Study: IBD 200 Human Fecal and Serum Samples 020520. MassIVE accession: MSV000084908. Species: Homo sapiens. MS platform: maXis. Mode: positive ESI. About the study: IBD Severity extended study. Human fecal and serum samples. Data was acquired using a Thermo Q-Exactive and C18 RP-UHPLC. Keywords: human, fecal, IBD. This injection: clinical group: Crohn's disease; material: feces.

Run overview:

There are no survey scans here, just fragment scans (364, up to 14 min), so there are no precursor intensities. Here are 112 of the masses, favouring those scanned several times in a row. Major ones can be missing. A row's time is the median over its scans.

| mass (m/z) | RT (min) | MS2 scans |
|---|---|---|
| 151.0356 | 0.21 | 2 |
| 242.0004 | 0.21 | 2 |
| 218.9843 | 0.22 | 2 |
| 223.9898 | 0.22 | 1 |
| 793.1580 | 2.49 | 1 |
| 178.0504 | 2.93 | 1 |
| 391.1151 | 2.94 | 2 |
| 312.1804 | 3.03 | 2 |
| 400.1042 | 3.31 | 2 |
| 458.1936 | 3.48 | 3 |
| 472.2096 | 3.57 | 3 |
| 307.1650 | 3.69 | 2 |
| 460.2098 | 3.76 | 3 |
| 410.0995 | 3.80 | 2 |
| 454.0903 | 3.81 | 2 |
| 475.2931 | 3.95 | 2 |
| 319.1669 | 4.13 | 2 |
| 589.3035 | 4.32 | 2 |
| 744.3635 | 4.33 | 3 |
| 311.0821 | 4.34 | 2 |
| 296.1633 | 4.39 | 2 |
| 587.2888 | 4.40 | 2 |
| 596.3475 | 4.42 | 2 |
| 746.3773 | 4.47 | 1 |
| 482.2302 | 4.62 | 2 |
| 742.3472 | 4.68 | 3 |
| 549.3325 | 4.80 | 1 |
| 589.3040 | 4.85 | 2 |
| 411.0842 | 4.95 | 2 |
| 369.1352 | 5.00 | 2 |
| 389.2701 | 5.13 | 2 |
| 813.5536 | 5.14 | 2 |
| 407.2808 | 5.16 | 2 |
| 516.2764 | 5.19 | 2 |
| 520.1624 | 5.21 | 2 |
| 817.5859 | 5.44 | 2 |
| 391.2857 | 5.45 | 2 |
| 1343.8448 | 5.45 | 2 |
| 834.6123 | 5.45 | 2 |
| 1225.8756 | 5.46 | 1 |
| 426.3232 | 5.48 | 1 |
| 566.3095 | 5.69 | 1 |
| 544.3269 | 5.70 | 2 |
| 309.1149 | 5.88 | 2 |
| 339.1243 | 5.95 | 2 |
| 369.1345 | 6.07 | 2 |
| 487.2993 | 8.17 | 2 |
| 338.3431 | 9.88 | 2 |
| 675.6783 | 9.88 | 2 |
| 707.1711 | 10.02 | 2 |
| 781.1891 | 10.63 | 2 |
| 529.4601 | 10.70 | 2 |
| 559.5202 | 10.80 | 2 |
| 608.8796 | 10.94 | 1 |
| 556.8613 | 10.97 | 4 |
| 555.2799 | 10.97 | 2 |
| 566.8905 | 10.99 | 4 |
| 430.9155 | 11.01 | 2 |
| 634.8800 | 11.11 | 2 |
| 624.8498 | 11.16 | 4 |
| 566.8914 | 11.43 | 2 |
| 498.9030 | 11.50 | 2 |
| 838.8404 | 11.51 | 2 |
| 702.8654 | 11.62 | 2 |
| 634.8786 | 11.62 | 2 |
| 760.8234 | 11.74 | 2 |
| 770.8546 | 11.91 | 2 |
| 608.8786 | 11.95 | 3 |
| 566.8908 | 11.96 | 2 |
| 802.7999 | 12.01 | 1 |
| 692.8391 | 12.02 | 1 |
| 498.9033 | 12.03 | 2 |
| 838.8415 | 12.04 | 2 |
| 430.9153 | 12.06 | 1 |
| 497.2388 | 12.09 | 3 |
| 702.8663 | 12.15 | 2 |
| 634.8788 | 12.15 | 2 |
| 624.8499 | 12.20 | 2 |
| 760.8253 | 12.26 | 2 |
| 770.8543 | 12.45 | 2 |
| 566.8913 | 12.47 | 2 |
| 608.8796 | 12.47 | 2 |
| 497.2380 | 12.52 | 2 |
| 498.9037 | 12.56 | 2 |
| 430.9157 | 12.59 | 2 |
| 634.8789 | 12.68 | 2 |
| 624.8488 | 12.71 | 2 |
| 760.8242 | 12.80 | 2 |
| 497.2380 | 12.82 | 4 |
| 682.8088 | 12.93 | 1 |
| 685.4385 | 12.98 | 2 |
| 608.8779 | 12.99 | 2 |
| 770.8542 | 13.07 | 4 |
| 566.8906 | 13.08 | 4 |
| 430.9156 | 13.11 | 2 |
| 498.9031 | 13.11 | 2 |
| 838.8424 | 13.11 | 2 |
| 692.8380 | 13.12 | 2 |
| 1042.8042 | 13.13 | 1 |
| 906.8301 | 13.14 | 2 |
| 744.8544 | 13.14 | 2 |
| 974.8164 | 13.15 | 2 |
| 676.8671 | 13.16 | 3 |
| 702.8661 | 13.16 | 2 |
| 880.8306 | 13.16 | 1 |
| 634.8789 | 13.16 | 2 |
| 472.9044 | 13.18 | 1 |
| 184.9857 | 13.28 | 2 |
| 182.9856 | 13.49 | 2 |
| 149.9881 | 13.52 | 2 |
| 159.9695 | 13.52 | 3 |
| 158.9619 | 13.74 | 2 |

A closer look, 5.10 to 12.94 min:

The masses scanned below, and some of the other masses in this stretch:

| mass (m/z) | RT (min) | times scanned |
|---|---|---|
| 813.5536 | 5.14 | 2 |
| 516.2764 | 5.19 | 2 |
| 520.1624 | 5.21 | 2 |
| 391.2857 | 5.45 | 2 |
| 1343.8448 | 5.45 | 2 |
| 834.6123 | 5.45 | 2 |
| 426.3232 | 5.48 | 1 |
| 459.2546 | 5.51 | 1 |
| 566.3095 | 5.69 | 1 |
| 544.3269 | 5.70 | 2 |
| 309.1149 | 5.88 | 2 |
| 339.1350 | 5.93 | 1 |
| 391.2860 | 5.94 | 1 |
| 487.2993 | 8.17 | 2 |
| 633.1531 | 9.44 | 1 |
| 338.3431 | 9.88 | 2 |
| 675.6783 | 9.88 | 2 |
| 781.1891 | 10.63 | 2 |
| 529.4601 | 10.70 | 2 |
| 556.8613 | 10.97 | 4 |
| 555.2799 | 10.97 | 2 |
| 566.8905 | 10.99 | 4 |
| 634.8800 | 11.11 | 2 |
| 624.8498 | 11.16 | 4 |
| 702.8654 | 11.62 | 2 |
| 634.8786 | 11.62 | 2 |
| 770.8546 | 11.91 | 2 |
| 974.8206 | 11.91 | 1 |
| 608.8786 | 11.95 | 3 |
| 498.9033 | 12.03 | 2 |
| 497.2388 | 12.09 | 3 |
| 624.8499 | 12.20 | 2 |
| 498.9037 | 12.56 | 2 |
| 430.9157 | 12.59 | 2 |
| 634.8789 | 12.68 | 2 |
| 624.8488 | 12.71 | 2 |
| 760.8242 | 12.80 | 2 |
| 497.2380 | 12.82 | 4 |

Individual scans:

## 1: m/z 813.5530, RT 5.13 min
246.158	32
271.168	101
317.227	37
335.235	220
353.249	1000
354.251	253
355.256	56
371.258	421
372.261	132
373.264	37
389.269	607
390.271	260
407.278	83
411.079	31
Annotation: Composition C48H77O10+; not identified further.

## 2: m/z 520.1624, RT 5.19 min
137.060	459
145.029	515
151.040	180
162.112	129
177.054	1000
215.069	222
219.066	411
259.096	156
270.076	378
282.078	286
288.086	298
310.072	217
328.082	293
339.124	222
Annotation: By mass alone: 162.112 C7H16NO3+. Formula: undetermined. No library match.

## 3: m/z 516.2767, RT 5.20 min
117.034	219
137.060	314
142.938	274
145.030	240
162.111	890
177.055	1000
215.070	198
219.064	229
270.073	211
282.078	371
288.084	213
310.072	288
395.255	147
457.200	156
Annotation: Losses from the precursor: C3H9N to 457.200. By mass alone: 137.060 C8H9O2+. Formula: undetermined. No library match.

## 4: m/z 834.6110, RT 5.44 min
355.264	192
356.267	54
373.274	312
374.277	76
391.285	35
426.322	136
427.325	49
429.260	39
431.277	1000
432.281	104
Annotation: Composition C48H84NO10+; not identified further.

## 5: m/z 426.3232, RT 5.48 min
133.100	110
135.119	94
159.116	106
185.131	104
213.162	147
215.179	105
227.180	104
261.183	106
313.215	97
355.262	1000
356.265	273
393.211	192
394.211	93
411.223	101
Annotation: C24H44NO5+; most likely C24H40O5 as [M+NH4]+. No structure assigned. This scan alone may not settle the call. Estimated probability 0.82.
Assigned peaks:
355.262 C24H35O2+
215.179 C16H23+
159.116 C12H15+
Ranked candidates for C24H40O5 [M+NH4]+:
Muricholic acid, CC(CCC(=O)O)C1CCC2C3C(O)C(O)C4CC(O)CCC4(C)C3CCC12C: 0.23
cholic acid, CC(CCC(=O)O)C1CCC2C3C(O)CC4CC(O)CCC4(C)C3CC(O)C12C: 0.09
1,3,12-Trihydroxycholan-24-oic acid, CC(CCC(=O)O)C1CCC2C3CCC4CC(O)CC(O)C4(C)C3CC(O)C12C: 0.04
none of these: 0.64

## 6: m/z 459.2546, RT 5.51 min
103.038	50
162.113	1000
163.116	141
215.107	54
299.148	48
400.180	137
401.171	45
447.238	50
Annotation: Losses from the precursor: C3H9N to 400.180. By mass alone: 162.113 C7H16NO3+. Formula: undetermined. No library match.

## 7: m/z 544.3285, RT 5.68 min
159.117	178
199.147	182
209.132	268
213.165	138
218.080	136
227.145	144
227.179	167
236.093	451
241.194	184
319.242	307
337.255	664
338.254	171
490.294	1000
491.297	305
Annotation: Ion formula probably C31H46NO7+. This ion alone may not settle the call.

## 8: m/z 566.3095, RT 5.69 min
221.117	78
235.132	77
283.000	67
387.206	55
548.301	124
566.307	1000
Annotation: C31H45NNaO7+; most likely C31H45NO7 as [M+Na]+. No structure assigned. This scan alone may not settle the call. Estimated probability 0.82.
Assigned peaks:
566.307 C31H45NNaO7+ (precursor)
235.132 C14H19O3+
221.117 C13H17O3+
Ranked candidates for C31H45NO7 [M+Na]+:
CC(CCC(=O)Nc1ccc(O)c(C(=O)O)c1)C1CCC2C3C(O)CC4CC(O)CCC4(C)C3CC(O)C12C (in silico): 0.14
none of these: 0.86

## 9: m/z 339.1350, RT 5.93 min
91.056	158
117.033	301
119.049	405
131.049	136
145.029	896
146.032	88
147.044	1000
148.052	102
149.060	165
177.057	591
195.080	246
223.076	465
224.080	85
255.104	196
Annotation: C19H19N2O4+; most likely C19H18N2O4 as [M+H]+. No structure assigned. Estimated probability 0.74.
Assigned peaks:
223.076 C15H11O2+
195.080 C14H11O+
177.057 C13H7N+•
149.060 C9H9O2+
148.052 C9H8O2+•
147.044 C9H7O2+
131.049 C9H7O+
119.049 C8H7O+
117.033 C8H5O+

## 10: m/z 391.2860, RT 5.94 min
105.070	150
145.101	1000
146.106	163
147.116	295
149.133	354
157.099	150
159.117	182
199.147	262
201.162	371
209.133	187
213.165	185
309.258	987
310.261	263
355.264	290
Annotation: [M+H]+ of C24H38O4; best candidate, uncertain: 12-Ketolithocholic acid, CC(CCC(=O)O)C1CCC2C3CCC4CC(O)CCC4(C)C3CC(=O)C12C. Estimated probability 0.54.
Assigned peaks:
355.264 C24H35O2+ (2 H2O lost)
309.258 C23H33+
209.133 C16H17+
159.117 C12H15+
149.133 C11H17+
147.116 C11H15+
145.101 C11H13+
105.070 C8H9+
Ranked candidates for C24H38O4 [M+H]+:
12-Ketolithocholic acid, CC(CCC(=O)O)C1CCC2C3CCC4CC(O)CCC4(C)C3CC(=O)C12C: 0.54
CC(CC(O)C(=O)O)C1CCC2C3CCC4CCCCC4(C)C3CC(=O)C12C: 0.05
7beta-Hydroxy-12-oxo-5beta-cholan-24-oic Acid, CC(CCC(=O)O)C1CCC2C3C(O)CC4CCCCC4(C)C3CC(=O)C12C: 0.04
none of these: 0.37

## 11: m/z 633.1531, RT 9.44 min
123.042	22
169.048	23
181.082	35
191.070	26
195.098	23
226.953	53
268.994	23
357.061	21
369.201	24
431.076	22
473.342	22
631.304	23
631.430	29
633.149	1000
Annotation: Likely siloxane background ion. This scan alone may not settle the call. Estimated probability 0.93.

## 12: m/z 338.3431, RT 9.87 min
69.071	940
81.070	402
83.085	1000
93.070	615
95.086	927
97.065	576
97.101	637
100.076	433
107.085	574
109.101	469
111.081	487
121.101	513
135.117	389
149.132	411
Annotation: A weak lead: FA 22:1 amide, C22H43NO, [M+H]+. Estimated probability 0.56.
Assigned peaks:
149.132 C11H17+
135.117 C10H15+
121.101 C9H13+
111.081 C7H11O+
109.101 C8H13+
107.085 C8H11+
100.076 C5H10NO+
97.101 C7H13+
97.065 C6H9O+
95.086 C7H11+
93.070 C7H9+
83.085 C6H11+
81.070 C6H9+
69.071 C5H9+

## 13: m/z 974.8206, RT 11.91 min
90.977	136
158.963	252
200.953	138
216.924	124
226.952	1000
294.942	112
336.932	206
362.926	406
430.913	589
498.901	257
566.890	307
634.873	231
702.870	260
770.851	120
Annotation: Probably not a sample metabolite as such: salt cluster ion, C14H14O28Na15+. Estimated probability 0.65.

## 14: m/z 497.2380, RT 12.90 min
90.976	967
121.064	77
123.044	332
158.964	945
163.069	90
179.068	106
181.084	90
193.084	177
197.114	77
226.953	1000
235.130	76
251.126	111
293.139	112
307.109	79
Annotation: By mass alone: 123.044 C7H7O2+, 121.064 C8H9O+. Formula: undetermined. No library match.

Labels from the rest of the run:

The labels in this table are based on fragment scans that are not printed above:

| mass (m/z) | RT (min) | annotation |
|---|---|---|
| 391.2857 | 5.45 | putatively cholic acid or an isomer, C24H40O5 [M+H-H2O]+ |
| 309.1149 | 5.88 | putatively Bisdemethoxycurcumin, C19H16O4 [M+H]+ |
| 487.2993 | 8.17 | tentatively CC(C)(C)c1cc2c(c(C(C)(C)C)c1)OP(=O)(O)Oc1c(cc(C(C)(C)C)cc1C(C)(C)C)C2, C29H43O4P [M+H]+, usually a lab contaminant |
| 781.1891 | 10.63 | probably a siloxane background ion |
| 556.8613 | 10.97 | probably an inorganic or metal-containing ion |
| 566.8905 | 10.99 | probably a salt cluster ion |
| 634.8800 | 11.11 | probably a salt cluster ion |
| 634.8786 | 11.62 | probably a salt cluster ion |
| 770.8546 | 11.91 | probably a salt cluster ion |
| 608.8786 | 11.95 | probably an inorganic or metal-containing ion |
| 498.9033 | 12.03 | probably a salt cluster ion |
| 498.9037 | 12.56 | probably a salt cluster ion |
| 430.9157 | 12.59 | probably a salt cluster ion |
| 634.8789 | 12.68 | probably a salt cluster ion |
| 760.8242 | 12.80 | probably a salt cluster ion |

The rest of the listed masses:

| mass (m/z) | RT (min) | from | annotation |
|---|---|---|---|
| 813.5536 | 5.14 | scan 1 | probably C48H77O10+ |
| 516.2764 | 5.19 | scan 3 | unassigned |
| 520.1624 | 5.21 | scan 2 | unassigned |
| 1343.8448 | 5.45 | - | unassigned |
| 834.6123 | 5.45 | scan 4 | probably C48H84NO10+ |
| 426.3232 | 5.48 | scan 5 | probably C24H40O5 [M+NH4]+ |
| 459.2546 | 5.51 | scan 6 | unassigned |
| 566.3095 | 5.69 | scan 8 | probably C31H45NO7 [M+Na]+ |
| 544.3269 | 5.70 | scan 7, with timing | probably [M+H]+ of the molecule that gives 566.3095 (C31H45NO7) |
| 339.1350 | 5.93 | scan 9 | probably C19H18N2O4 [M+H]+ |
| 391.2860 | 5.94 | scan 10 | tentatively 12-Ketolithocholic acid, C24H38O4 [M+H]+ |
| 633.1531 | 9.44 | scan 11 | probably a siloxane background ion |
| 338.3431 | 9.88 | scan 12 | tentatively FA 22:1 amide, C22H43NO [M+H]+, usually a lab contaminant |
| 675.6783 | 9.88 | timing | probably [2M+H]+ of the molecule that gives 338.3431 (tentatively FA 22:1 amide), usually a lab contaminant |
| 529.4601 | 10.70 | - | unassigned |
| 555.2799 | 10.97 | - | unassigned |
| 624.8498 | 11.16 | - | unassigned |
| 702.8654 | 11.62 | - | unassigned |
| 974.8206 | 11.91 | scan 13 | probably a salt cluster ion |
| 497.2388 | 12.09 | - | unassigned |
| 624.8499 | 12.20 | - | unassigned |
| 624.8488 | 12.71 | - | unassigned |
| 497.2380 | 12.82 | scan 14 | unassigned |

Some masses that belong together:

- At 5.69 min, 2 masses probably come from one molecule, C31H45NO7: 566.3095 [M+Na]+ and 544.3269 [M+H]+.
- At 9.88 min, 2 masses probably come from one molecule, tentatively FA 22:1 amide (C22H43NO), usually a lab contaminant: 338.3431 [M+H]+ and 675.6783 [2M+H]+.